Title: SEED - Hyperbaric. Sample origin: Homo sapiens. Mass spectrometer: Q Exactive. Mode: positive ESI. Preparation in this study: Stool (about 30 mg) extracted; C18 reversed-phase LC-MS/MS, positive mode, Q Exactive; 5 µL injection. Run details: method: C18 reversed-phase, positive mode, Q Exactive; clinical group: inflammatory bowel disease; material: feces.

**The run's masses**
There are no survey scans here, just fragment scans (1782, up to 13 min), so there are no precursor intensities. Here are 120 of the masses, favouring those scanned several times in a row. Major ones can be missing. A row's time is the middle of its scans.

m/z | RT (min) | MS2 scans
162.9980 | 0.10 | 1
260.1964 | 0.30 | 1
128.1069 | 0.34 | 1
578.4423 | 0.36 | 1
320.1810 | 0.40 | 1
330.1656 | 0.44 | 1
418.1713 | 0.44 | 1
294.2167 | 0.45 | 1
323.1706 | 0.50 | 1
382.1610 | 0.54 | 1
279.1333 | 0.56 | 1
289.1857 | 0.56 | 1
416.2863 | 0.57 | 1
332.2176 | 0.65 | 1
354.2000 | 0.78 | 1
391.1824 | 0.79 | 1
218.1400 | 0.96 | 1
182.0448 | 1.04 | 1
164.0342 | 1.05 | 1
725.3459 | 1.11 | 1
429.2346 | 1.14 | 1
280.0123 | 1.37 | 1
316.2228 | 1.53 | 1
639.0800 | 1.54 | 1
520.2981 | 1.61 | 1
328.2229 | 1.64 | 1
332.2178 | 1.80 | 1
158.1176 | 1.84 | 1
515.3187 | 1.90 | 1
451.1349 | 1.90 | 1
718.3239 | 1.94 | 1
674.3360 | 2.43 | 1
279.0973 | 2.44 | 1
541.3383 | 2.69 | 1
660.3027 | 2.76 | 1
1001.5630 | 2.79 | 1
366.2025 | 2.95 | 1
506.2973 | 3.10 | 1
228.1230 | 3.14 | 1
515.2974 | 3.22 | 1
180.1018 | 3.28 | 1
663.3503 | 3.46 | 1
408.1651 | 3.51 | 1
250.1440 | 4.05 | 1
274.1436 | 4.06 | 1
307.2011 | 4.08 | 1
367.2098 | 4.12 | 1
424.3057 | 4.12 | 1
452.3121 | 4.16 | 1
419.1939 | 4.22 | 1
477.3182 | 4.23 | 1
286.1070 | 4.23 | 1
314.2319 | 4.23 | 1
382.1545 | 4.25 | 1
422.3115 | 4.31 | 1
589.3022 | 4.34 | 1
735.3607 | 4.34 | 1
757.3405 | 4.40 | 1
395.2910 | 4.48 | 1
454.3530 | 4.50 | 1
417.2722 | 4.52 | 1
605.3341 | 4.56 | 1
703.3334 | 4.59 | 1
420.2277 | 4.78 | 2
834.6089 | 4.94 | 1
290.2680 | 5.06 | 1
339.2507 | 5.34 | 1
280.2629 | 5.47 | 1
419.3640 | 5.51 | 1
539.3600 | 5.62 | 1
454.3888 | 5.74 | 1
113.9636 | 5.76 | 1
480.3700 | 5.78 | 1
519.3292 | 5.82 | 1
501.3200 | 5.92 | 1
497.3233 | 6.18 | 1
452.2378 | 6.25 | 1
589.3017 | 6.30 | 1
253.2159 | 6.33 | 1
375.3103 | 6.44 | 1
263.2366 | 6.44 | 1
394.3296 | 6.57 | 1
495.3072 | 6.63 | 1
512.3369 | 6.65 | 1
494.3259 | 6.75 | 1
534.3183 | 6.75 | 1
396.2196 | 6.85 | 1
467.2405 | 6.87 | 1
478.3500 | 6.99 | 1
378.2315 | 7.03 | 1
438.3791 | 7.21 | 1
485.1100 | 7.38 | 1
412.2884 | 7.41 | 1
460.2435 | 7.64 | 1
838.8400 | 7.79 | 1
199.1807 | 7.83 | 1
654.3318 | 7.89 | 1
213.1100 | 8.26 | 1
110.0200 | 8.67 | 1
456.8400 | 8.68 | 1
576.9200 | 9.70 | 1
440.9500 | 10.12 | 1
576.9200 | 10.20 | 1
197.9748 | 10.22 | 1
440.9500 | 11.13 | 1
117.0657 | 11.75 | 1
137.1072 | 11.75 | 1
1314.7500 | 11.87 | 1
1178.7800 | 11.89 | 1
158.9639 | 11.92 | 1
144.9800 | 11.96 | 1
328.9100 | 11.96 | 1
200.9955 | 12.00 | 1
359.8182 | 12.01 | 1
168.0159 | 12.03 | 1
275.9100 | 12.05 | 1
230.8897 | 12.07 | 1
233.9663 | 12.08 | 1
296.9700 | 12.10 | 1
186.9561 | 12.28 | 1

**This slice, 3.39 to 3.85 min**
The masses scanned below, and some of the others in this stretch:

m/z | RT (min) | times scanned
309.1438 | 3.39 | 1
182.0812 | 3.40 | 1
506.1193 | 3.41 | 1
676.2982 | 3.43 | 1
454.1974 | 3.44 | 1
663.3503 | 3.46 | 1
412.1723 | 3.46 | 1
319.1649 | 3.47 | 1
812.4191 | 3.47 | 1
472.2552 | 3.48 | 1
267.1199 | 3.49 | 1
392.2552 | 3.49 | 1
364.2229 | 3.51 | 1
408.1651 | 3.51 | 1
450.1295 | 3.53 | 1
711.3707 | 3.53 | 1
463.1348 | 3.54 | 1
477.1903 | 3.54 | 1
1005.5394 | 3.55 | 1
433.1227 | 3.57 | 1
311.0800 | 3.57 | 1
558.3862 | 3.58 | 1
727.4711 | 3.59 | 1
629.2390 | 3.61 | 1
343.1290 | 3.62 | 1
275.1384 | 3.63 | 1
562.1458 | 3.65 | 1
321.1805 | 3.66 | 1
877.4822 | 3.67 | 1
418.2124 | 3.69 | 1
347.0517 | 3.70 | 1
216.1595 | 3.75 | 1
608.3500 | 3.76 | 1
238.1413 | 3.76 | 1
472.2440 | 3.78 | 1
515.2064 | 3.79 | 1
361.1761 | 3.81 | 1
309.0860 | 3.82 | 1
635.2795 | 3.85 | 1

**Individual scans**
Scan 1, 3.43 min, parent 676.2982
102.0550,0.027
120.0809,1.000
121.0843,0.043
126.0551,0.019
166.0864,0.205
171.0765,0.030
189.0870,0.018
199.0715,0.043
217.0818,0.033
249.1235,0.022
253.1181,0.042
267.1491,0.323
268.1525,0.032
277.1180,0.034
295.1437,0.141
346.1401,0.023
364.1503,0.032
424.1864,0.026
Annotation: Likely formula C35H41N5O9 ([M+H]+, ion C35H42N5O9+). Estimated probability 1.00. Likely class: Carboxylic acids and derivatives.
Peaks: 295.1437 C18H19N2O2+; 267.1491 C17H19N2O+; 253.1181 C12H17N2O4+; 199.0715 C8H11N2O4+; 166.0864 C9H12NO2+; 120.0809 C8H10N+
Structure candidates for C35H41N5O9 [M+H]+, most likely first: NC(Cc1ccccc1)C(=O)NC(Cc1ccccc1)C(=O)NC(CCC(=O)O)C(=O)NC(CO)C(=O)NC(Cc1ccccc1)C(=O)O (in silico) 0.20; not listed 0.80

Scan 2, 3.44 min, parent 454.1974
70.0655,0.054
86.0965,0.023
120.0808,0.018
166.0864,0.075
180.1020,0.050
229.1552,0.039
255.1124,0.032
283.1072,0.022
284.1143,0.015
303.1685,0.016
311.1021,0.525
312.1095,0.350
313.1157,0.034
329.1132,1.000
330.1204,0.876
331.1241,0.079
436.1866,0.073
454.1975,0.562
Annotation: Best formula C24H27N3O6 as [M+H]+; not identified further.
Peaks: 454.1975 C24H28N3O6+ (precursor); 436.1866 C24H26N3O5+; 330.1204 C17H18N2O5+•; 329.1132 C17H17N2O5+; 312.1095 C17H16N2O4+•; 311.1021 C17H15N2O4+; 180.1020 C10H14NO2+; 166.0864 C9H12NO2+; 70.0655 C4H8N+

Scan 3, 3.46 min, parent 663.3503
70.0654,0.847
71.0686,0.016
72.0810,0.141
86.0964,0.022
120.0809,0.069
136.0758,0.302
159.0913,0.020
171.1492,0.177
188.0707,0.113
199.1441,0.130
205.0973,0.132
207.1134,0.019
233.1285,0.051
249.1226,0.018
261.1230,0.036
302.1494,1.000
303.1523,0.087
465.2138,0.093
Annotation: Likely formula C35H46N6O7 ([M+H]+, ion C35H47N6O7+). Estimated probability 1.00. Likely class: Polypeptides.
Peaks: 465.2138 C25H29N4O5+; 302.1494 C16H20N3O3+; 233.1285 C13H17N2O2+; 205.0973 C11H13N2O2+; 199.1441 C10H19N2O2+; 188.0707 C11H10NO2+; 171.1492 C9H19N2O+; 136.0758 C8H10NO+; 120.0809 C8H10N+; 72.0810 C4H10N+; 70.0654 C4H8N+
Structure candidates for C35H46N6O7 [M+H]+, most likely first: Tynorphin, CC(C)C(N)C(=O)NC(C(=O)NC(Cc1ccc(O)cc1)C(=O)N1CCCC1C(=O)NC(Cc1c[nH]c2ccccc12)C(=O)O)C(C)C 0.48; not listed 0.52

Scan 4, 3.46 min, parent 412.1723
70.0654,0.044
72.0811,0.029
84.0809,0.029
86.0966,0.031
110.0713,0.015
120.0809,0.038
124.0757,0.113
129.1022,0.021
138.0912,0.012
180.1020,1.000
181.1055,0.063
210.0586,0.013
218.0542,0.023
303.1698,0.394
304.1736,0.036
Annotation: Low-mass fragments fit 124.0757 C7H10NO+. Ranked ion formulas (unconfirmed): C19H30N3O3S2+ 0.42.

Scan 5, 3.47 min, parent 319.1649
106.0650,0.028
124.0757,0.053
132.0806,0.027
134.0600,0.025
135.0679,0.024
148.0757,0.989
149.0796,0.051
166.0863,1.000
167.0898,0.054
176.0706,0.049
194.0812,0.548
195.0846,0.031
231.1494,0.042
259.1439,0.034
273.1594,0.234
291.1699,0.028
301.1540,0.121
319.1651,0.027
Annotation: Composition C17H23N2O4+; not identified further. Estimated probability 0.99.
Peaks: 319.1651 C17H23N2O4+ (precursor); 301.1540 C17H21N2O3+; 273.1594 C16H21N2O2+; 231.1494 C14H19N2O+; 194.0812 C10H12NO3+; 176.0706 C10H10NO2+; 166.0863 C9H12NO2+; 148.0757 C9H10NO+; 124.0757 C7H10NO+

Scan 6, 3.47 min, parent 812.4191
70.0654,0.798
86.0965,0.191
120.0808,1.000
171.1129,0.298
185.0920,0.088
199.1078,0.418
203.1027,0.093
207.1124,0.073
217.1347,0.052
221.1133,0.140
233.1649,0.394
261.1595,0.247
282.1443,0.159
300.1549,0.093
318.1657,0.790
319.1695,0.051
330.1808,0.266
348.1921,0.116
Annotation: Likely formula C40H57N7O11 ([M+H]+, ion C40H58N7O11+). Estimated probability 0.89. Likely class: Polypeptides.
Peaks: 330.1808 C18H24N3O3+; 318.1657 C13H24N3O6+; 300.1549 C13H22N3O5+; 282.1443 C13H20N3O4+; 261.1595 C15H21N2O2+; 233.1649 C14H21N2O+; 221.1133 C8H17N2O5+; 217.1347 C13H17N2O+; 207.1124 C11H15N2O2+; 203.1027 C8H15N2O4+; 199.1078 C9H15N2O3+; 185.0920 C8H13N2O3+; 171.1129 C8H15N2O2+; 120.0808 C8H10N+; 86.0965 C5H12N+; 70.0654 C4H8N+

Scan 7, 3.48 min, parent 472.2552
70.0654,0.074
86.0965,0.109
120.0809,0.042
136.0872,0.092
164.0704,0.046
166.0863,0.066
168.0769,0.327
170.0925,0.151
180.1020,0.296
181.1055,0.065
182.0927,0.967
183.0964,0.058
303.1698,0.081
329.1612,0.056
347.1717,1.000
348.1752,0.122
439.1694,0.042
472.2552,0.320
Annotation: Low-mass fragments fit 86.0965 C5H12N+, 70.0654 C4H8N+.

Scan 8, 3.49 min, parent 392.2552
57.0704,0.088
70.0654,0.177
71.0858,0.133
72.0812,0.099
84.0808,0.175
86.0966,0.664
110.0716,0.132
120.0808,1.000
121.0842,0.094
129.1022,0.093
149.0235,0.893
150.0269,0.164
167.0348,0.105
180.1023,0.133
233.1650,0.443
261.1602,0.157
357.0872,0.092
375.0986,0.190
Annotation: Likely formula C21H33N3O4 ([M+H]+, ion C21H34N3O4+). Estimated probability 0.93.
Peaks: 261.1602 C15H21N2O2+; 233.1650 C14H21N2O+; 180.1023 C10H14NO2+; 167.0348 C8H7O4+; 149.0235 C8H5O3+; 129.1022 C6H13N2O+; 120.0808 C8H10N+; 110.0716 C5H8N3+; 86.0966 C5H12N+; 84.0808 C5H10N+; 72.0812 C4H10N+; 71.0858 C5H11+; 70.0654 C4H8N+; 57.0704 C4H9+
Structure candidates for C21H33N3O4 [M+H]+, most likely first: Ile-Phe-Ile, CCC(C)C(N)C(=O)NC(Cc1ccccc1)C(=O)NC(C(=O)O)C(C)CC 0.09; Leu-Phe-Ile, CCC(C)C(NC(=O)C(Cc1ccccc1)NC(=O)C(N)CC(C)C)C(=O)O 0.07; Leu-Phe-Leu, CC(C)CC(N)C(=O)NC(Cc1ccccc1)C(=O)NC(CC(C)C)C(=O)O 0.05; Ile-Phe-Leu, CCC(C)C(N)C(=O)NC(Cc1ccccc1)C(=O)NC(CC(C)C)C(=O)O 0.03; not listed 0.76

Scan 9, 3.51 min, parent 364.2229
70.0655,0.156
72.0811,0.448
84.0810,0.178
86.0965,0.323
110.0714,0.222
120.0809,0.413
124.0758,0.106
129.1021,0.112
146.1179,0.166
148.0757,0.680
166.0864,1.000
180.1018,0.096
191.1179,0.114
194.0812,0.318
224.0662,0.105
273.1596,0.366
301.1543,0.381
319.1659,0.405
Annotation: Neutral losses: C2H7N to 319.1659, C3H9NO2 to 273.1596. Ranked ion formulas (unconfirmed): C19H30N3O4+ 0.71. Top candidate: [M+H]+ of C19H29N3O4. Under C19H30N3O4+: fragments: 319.1659 C17H23N2O4+, 301.1543 C17H21N2O3+, 273.1596 C16H21N2O2+, 224.0662 C9H10N3O4+, 194.0812 C10H12NO3+, 191.1179 C11H15N2O+, 180.1018 C10H14NO2+, 166.0864 C9H12NO2+, 148.0757 C9H10NO+, 146.1179 C7H16NO2+, 129.1021 C6H13N2O+, 124.0758 C7H10NO+, 120.0809 C8H10N+, 110.0714 C5H8N3+, 86.0965 C5H12N+, 84.0810 C5H10N+, 72.0811 C4H10N+, 70.0655 C4H8N+.

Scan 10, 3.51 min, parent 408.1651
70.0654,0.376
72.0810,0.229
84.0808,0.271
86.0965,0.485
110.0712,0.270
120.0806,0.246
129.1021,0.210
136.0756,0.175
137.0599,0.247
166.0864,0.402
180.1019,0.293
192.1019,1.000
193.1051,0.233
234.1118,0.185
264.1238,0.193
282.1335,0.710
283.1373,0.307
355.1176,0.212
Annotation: Tentative composition C20H26NO8+. Estimated probability 0.88.
Peaks: 355.1176 C20H19O6+; 282.1335 C14H20NO5+; 264.1238 C14H18NO4+; 234.1118 C13H16NO3+; 192.1019 C11H14NO2+; 180.1019 C10H14NO2+; 166.0864 C9H12NO2+; 137.0599 C8H9O2+; 136.0756 C8H10NO+; 120.0806 C8H10N+; 86.0965 C5H12N+; 84.0808 C5H10N+; 72.0810 C4H10N+; 70.0654 C4H8N+

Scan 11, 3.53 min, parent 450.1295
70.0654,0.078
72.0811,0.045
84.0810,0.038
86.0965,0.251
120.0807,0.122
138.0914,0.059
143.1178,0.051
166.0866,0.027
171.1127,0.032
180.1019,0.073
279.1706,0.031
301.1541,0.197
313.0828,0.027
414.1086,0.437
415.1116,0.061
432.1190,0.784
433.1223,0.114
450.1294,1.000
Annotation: Neutral losses: H2O to 432.1190, 2 H2O to 414.1086. Low-mass fragments fit 138.0914 C8H12NO+, 120.0807 C8H10N+, 86.0965 C5H12N+, 72.0811 C4H10N+, 70.0654 C4H8N+. Ranked ion formulas (unconfirmed): C20H21FN3O8+ 0.21; C18H25N3NaO7S+ 0.09.

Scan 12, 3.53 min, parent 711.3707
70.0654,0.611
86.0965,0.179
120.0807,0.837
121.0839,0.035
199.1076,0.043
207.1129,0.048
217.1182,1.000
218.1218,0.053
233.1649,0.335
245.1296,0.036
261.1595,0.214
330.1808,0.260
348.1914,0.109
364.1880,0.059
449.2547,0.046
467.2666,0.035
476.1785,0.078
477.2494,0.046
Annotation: Likely formula C36H50N6O9 ([M+H]+, ion C36H51N6O9+). Estimated probability 0.93. Likely class: Polypeptides.
Peaks: 476.1785 C21H26N5O8+; 348.1914 C18H26N3O4+; 330.1808 C18H24N3O3+; 261.1595 C15H21N2O2+; 233.1649 C14H21N2O+; 217.1182 C9H17N2O4+; 207.1129 C11H15N2O2+; 199.1076 C9H15N2O3+; 120.0807 C8H10N+; 86.0965 C5H12N+; 70.0654 C4H8N+

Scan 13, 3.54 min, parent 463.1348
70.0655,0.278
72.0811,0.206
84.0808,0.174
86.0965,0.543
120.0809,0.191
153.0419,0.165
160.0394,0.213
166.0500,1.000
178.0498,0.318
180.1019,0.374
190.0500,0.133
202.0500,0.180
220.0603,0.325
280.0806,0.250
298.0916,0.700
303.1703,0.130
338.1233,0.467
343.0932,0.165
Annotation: Ranked ion formulas (unconfirmed): C21H23N2O10+ 0.58; C22H27N2O5S2+ 0.12. Top candidate: [M+H]+ of C21H22N2O10. Under C21H23N2O10+: assigned product ions: 343.0932 C17H15N2O6+, 338.1233 C16H20NO7+, 298.0916 C13H16NO7+, 280.0806 C13H14NO6+, 220.0603 C11H10NO4+, 202.0500 C11H8NO3+, 190.0500 C10H8NO3+, 180.1019 C10H14NO2+, 178.0498 C9H8NO3+, 166.0500 C8H8NO3+, 160.0394 C9H6NO2+, 120.0809 C8H10N+, 86.0965 C5H12N+, 84.0808 C5H10N+, 72.0811 C4H10N+, 70.0655 C4H8N+.

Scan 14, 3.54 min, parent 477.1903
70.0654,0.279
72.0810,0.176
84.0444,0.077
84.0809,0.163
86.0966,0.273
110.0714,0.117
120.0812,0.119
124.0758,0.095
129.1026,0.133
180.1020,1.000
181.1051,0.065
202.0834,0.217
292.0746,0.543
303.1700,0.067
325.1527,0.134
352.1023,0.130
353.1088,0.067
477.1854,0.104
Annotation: Low-mass fragments fit 129.1026 C6H13N2O+, 124.0758 C7H10NO+, 120.0812 C8H10N+, 86.0966 C5H12N+, 84.0809 C5H10N+, 84.0444 C4H6NO+, 72.0810 C4H10N+, 70.0654 C4H8N+.

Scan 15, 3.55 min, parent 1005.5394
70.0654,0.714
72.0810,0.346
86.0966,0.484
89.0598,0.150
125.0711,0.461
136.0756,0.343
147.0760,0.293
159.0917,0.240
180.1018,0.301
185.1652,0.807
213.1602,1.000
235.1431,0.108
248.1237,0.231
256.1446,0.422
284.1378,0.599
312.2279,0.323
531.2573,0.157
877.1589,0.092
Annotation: Likely formula C50H72N10O12 ([M+H]+, ion C50H73N10O12+). Estimated probability 0.90. Likely class: Polypeptides.
Peaks: 312.2279 C16H30N3O3+; 284.1378 C12H14N9+; 256.1446 C15H18N3O+; 248.1237 C9H18N3O5+; 213.1602 C11H21N2O2+; 185.1652 C10H21N2O+; 180.1018 C10H14NO2+; 159.0917 C10H11N2+; 147.0760 C5H11N2O3+; 136.0756 C8H10NO+; 125.0711 C6H9N2O+; 86.0966 C5H12N+; 72.0810 C4H10N+; 70.0654 C4H8N+
Structure candidates for C50H72N10O12 [M+H]+, most likely first: CC(C)CC(N)C(=O)NC(C(=O)NC(C(=O)NC(Cc1ccc(O)cc1)C(=O)N1CCCC1C(=O)NC(Cc1c[nH]c2ccccc12)C(=O)NC(C(=O)NC(CCC(N)=O)C(=O)O)C(C)O)C(C)C)C(C)C (in silico) 0.13; not listed 0.87

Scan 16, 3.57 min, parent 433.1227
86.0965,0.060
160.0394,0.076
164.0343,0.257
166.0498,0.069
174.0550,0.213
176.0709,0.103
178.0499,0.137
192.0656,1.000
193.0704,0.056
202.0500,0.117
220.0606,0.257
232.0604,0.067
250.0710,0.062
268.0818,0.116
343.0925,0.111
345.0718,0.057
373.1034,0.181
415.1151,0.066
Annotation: Neutral losses: C2H4O2 to 373.1034. Low-mass fragments fit 86.0965 C5H12N+. Ranked ion formulas (unconfirmed): C20H21N2O9+ 0.42.

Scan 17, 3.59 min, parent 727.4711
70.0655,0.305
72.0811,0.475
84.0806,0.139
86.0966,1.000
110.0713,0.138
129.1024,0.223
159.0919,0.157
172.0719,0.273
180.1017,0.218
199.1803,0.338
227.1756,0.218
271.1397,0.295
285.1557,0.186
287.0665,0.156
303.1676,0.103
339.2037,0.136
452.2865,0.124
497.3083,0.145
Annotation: Low-mass fragments fit 159.0919 C10H11N2+, 129.1024 C6H13N2O+, 110.0713 C5H8N3+, 86.0966 C5H12N+, 84.0806 C5H10N+, 72.0811 C4H10N+, 70.0655 C4H8N+.

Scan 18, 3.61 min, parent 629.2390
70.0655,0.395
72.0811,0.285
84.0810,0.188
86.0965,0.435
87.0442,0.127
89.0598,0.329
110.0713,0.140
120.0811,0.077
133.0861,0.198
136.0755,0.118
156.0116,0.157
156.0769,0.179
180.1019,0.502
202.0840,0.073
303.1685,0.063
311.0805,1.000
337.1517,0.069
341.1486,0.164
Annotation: Low-mass fragments fit 133.0861 C6H13O3+, 120.0811 C8H10N+, 110.0713 C5H8N3+, 89.0598 C4H9O2+, 87.0442 C4H7O2+, 86.0965 C5H12N+, 84.0810 C5H10N+, 72.0811 C4H10N+, 70.0655 C4H8N+.

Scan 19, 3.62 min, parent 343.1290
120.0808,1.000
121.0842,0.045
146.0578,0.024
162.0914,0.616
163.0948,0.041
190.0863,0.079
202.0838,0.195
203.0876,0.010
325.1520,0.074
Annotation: C18H19N2O5+ fits the precursor's mass; [M+H]+ of C18H18N2O5. Structure not assigned.
Peaks: 190.0863 C11H12NO2+; 162.0914 C10H12NO+; 120.0808 C8H10N+

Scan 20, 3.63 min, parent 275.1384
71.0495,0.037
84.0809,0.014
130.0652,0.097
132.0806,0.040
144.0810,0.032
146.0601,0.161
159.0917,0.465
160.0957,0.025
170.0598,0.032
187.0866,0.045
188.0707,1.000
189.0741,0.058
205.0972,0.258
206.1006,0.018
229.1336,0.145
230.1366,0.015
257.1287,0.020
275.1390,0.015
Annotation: Likely formula C15H18N2O3 ([M+H]+, ion C15H19N2O3+). Estimated probability 1.00. Likely class: Carboxylic acids and derivatives.
Peaks: 275.1390 C15H19N2O3+ (precursor); 229.1336 C14H17N2O+; 205.0972 C11H13N2O2+; 188.0707 C11H10NO2+; 187.0866 C11H11N2O+; 159.0917 C10H11N2+; 146.0601 C9H8NO+; 132.0806 C9H10N+; 130.0652 C9H8N+
Structure candidates for C15H18N2O3 [M+H]+, most likely first: 3-(1H-indol-3-yl)-2-(2-methylpropanamido)propanoic acid, CC(C)C(=O)NC(Cc1c[nH]c2ccccc12)C(=O)O 0.07; C4:0 N-Acyl Tryptophan, CCCC(=O)NC(Cc1c[nH]c2ccccc12)C(=O)O (in silico) 0.05; not listed 0.88

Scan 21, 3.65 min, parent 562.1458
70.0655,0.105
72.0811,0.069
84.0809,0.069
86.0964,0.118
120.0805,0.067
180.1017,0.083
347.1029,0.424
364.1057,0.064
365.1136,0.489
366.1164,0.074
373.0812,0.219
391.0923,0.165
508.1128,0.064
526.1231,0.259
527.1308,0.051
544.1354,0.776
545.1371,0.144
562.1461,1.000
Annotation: Neutral losses: H2O to 544.1354, 2 H2O to 526.1231. Low-mass fragments fit 120.0805 C8H10N+, 86.0964 C5H12N+, 84.0809 C5H10N+, 72.0811 C4H10N+, 70.0655 C4H8N+. Ranked ion formulas (unconfirmed): C28H24N3O10+ 0.28.

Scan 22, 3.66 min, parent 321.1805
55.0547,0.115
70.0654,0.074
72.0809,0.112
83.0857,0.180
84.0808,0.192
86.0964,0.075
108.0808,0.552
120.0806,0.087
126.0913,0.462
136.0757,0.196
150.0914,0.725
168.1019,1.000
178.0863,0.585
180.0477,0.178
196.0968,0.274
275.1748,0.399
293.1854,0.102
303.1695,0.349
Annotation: Likely formula C17H24N2O4 ([M+H]+, ion C17H25N2O4+). Estimated probability 0.90.
Peaks: 303.1695 C17H23N2O3+; 293.1854 C16H25N2O3+; 275.1748 C16H23N2O2+; 196.0968 C10H14NO3+; 178.0863 C10H12NO2+; 168.1019 C9H14NO2+; 150.0914 C9H12NO+; 136.0757 C8H10NO+; 126.0913 C7H12NO+; 120.0806 C8H10N+; 108.0808 C7H10N+; 86.0964 C5H12N+; 84.0808 C5H10N+; 83.0857 C6H11+; 72.0809 C4H10N+; 70.0654 C4H8N+; 55.0547 C4H7+

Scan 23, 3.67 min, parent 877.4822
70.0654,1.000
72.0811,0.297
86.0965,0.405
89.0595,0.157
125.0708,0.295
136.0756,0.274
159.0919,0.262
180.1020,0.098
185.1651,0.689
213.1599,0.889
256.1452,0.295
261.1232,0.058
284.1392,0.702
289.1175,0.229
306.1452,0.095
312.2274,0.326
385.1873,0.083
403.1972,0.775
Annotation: [M+H]+ of C45H64N8O10; probably Spinorphin, CC(C)CC(N)C(=O)NC(C(=O)NC(C(=O)NC(Cc1ccc(O)cc1)C(=O)N1CCCC1C(=O)NC(Cc1c[nH]c2ccccc12)C(=O)NC(C(=O)O)C(C)O)C(C)C)C(C)C or a near isomer. Estimated probability 0.71. Likely class: Polypeptides.
Peaks: 312.2274 C16H30N3O3+; 289.1175 C15H17N2O4+; 284.1392 C16H18N3O2+; 261.1232 C14H17N2O3+; 256.1452 C15H18N3O+; 213.1599 C11H21N2O2+; 185.1651 C10H21N2O+; 180.1020 C10H14NO2+; 159.0919 C10H11N2+; 136.0756 C8H10NO+; 125.0708 C6H9N2O+; 86.0965 C5H12N+; 72.0811 C4H10N+; 70.0654 C4H8N+

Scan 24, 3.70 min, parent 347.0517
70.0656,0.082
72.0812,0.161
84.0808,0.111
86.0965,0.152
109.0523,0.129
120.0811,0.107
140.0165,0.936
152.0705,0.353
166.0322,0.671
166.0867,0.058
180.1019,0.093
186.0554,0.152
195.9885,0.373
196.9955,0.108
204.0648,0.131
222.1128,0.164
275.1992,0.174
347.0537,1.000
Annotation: Tentative composition C16H15N2O3S2+. Estimated probability 0.60.
Peaks: 347.0537 C16H15N2O3S2+ (precursor); 204.0648 C11H10NO3+; 196.9955 C8H7NOS2+•; 195.9885 C8H6NOS2+; 186.0554 C11H8NO2+; 166.0322 C8H8NOS+; 152.0705 C8H10NO2+; 140.0165 C6H6NOS+; 120.0811 C8H10N+; 109.0523 C6H7NO+•; 70.0656 C4H8N+

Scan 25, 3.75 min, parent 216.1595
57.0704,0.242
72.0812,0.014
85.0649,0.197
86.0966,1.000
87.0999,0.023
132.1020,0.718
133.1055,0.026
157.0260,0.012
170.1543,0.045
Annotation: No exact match. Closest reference: Leu-C7:0, CCCCCCC(=O)NC(CC(C)C)C(=O)O ([M+H]+ 244.1907), shifted by -28.0313 (-C2H4). That gives C11H21NO3 ([M+H]+).
Peaks: 170.1543 C10H20NO+; 132.1020 C6H14NO2+; 86.0966 C5H12N+; 85.0649 C5H9O+; 57.0704 C4H9+

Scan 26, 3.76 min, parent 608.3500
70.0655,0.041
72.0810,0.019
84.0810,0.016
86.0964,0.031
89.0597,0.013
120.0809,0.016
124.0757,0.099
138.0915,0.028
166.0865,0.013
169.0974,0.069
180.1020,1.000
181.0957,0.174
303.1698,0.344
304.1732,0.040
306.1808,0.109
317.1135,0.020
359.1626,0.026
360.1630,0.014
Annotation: Low-mass fragments fit 169.0974 C8H13N2O2+, 124.0757 C7H10NO+.

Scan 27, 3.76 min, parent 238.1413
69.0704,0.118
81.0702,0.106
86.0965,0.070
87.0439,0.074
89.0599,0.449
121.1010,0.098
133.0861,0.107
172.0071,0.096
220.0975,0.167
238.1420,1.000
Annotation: Elutes with scan 25, and the two masses fit one molecule, C11H21NO3, as [M+H]+ there and [M+Na]+ here. That would make the ion C11H21NNaO3+.
Peaks: 238.1420 C11H21NNaO3+ (precursor); 121.1010 C9H13+; 87.0439 C4H7O2+; 86.0965 C5H12N+; 81.0702 C6H9+; 69.0704 C5H9+

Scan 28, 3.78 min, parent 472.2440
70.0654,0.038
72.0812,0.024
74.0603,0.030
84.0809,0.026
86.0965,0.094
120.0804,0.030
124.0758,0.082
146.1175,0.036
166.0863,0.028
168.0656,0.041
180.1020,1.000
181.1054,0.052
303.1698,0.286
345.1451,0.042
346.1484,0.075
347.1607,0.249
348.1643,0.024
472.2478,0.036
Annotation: Tentative composition C25H34N3O6+. The call may need more than this one scan. Estimated probability 0.70.
Peaks: 472.2478 C25H34N3O6+ (precursor); 347.1607 C18H23N2O5+; 345.1451 C18H21N2O5+; 303.1698 C17H23N2O3+; 180.1020 C10H14NO2+; 168.0656 C8H10NO3+; 124.0758 C7H10NO+; 86.0965 C5H12N+
Structure candidates for C25H33N3O6 [M+H]+, most likely first: O=C(C=Cc1ccc(O)c(O)c1)NCCCCNCCCNC(=O)CCc1ccc(O)c(O)c1 0.12; NCCCCN(CCCNC(=O)CCc1ccc(O)c(O)c1)C(=O)C=Cc1ccc(O)c(O)c1 (in silico) 0.03; not listed 0.85

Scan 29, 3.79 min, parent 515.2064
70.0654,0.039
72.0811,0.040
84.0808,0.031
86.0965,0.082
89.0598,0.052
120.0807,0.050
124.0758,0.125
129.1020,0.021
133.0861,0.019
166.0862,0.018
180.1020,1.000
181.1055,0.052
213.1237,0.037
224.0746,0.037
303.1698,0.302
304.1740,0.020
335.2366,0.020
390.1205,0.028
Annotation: Low-mass fragments fit 124.0758 C7H10NO+, 120.0807 C8H10N+, 89.0598 C4H9O2+, 86.0965 C5H12N+. Ranked ion formulas (unconfirmed): C23H35N2O9S+ 0.08.

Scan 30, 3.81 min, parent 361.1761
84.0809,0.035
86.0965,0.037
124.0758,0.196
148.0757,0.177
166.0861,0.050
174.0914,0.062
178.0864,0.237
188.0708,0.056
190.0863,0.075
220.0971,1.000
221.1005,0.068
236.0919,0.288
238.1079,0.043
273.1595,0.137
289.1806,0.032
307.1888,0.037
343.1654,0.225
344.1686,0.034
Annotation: Likely formula C19H24N2O5 ([M+H]+, ion C19H25N2O5+). Estimated probability 0.73.
Peaks: 343.1654 C19H23N2O4+; 273.1595 C16H21N2O2+; 238.1079 C12H16NO4+; 236.0919 C12H14NO4+; 220.0971 C12H14NO3+; 190.0863 C11H12NO2+; 188.0708 C11H10NO2+; 178.0864 C10H12NO2+; 174.0914 C11H12NO+; 166.0861 C9H12NO2+; 148.0757 C9H10NO+; 124.0758 C7H10NO+

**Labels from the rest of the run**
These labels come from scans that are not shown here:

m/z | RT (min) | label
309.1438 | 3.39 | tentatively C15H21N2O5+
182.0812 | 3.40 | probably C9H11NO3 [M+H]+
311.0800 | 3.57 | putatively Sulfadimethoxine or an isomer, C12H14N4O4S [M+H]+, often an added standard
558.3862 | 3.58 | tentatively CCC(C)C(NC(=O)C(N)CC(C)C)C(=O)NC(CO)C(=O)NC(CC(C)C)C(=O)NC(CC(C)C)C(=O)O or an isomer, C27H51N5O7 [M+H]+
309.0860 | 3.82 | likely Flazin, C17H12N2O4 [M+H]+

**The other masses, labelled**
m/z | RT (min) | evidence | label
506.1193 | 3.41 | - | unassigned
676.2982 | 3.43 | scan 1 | probably C35H41N5O9 [M+H]+
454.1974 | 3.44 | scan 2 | probably C24H27N3O6 [M+H]+
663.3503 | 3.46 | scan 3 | probably C35H46N6O7 [M+H]+
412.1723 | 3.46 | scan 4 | unassigned
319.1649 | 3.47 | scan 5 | C17H23N2O4+
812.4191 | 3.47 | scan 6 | probably C40H57N7O11 [M+H]+
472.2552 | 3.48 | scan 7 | unassigned
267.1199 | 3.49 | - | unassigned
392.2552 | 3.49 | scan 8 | probably C21H33N3O4 [M+H]+
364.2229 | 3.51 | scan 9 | unassigned
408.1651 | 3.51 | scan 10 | tentatively C20H26NO8+
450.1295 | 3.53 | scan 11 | unassigned
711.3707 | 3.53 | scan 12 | probably C36H50N6O9 [M+H]+
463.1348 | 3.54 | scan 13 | unassigned
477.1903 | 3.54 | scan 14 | unassigned
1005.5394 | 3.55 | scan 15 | probably C50H72N10O12 [M+H]+
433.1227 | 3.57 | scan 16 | unassigned
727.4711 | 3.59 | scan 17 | unassigned
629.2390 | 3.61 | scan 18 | unassigned
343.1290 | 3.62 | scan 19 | probably C18H18N2O5 [M+H]+
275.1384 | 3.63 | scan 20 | probably C15H18N2O3 [M+H]+
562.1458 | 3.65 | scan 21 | unassigned
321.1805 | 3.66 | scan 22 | probably C17H24N2O4 [M+H]+
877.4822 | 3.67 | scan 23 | likely Spinorphin or an isomer, C45H64N8O10 [M+H]+
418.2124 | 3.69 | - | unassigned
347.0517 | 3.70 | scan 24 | tentatively C16H15N2O3S2+
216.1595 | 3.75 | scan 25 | probably C11H21NO3 [M+H]+
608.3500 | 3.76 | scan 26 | unassigned
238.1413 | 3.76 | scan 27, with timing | probably [M+Na]+ of the molecule that gives 216.1595 (C11H21NO3)
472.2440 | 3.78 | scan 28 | tentatively C25H34N3O6+
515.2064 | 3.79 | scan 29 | unassigned
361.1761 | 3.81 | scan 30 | probably C19H24N2O5 [M+H]+
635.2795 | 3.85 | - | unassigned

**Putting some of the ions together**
- At 3.75 min, 2 masses probably come from one molecule, C11H21NO3: 216.1595 [M+H]+ and 238.1413 [M+Na]+.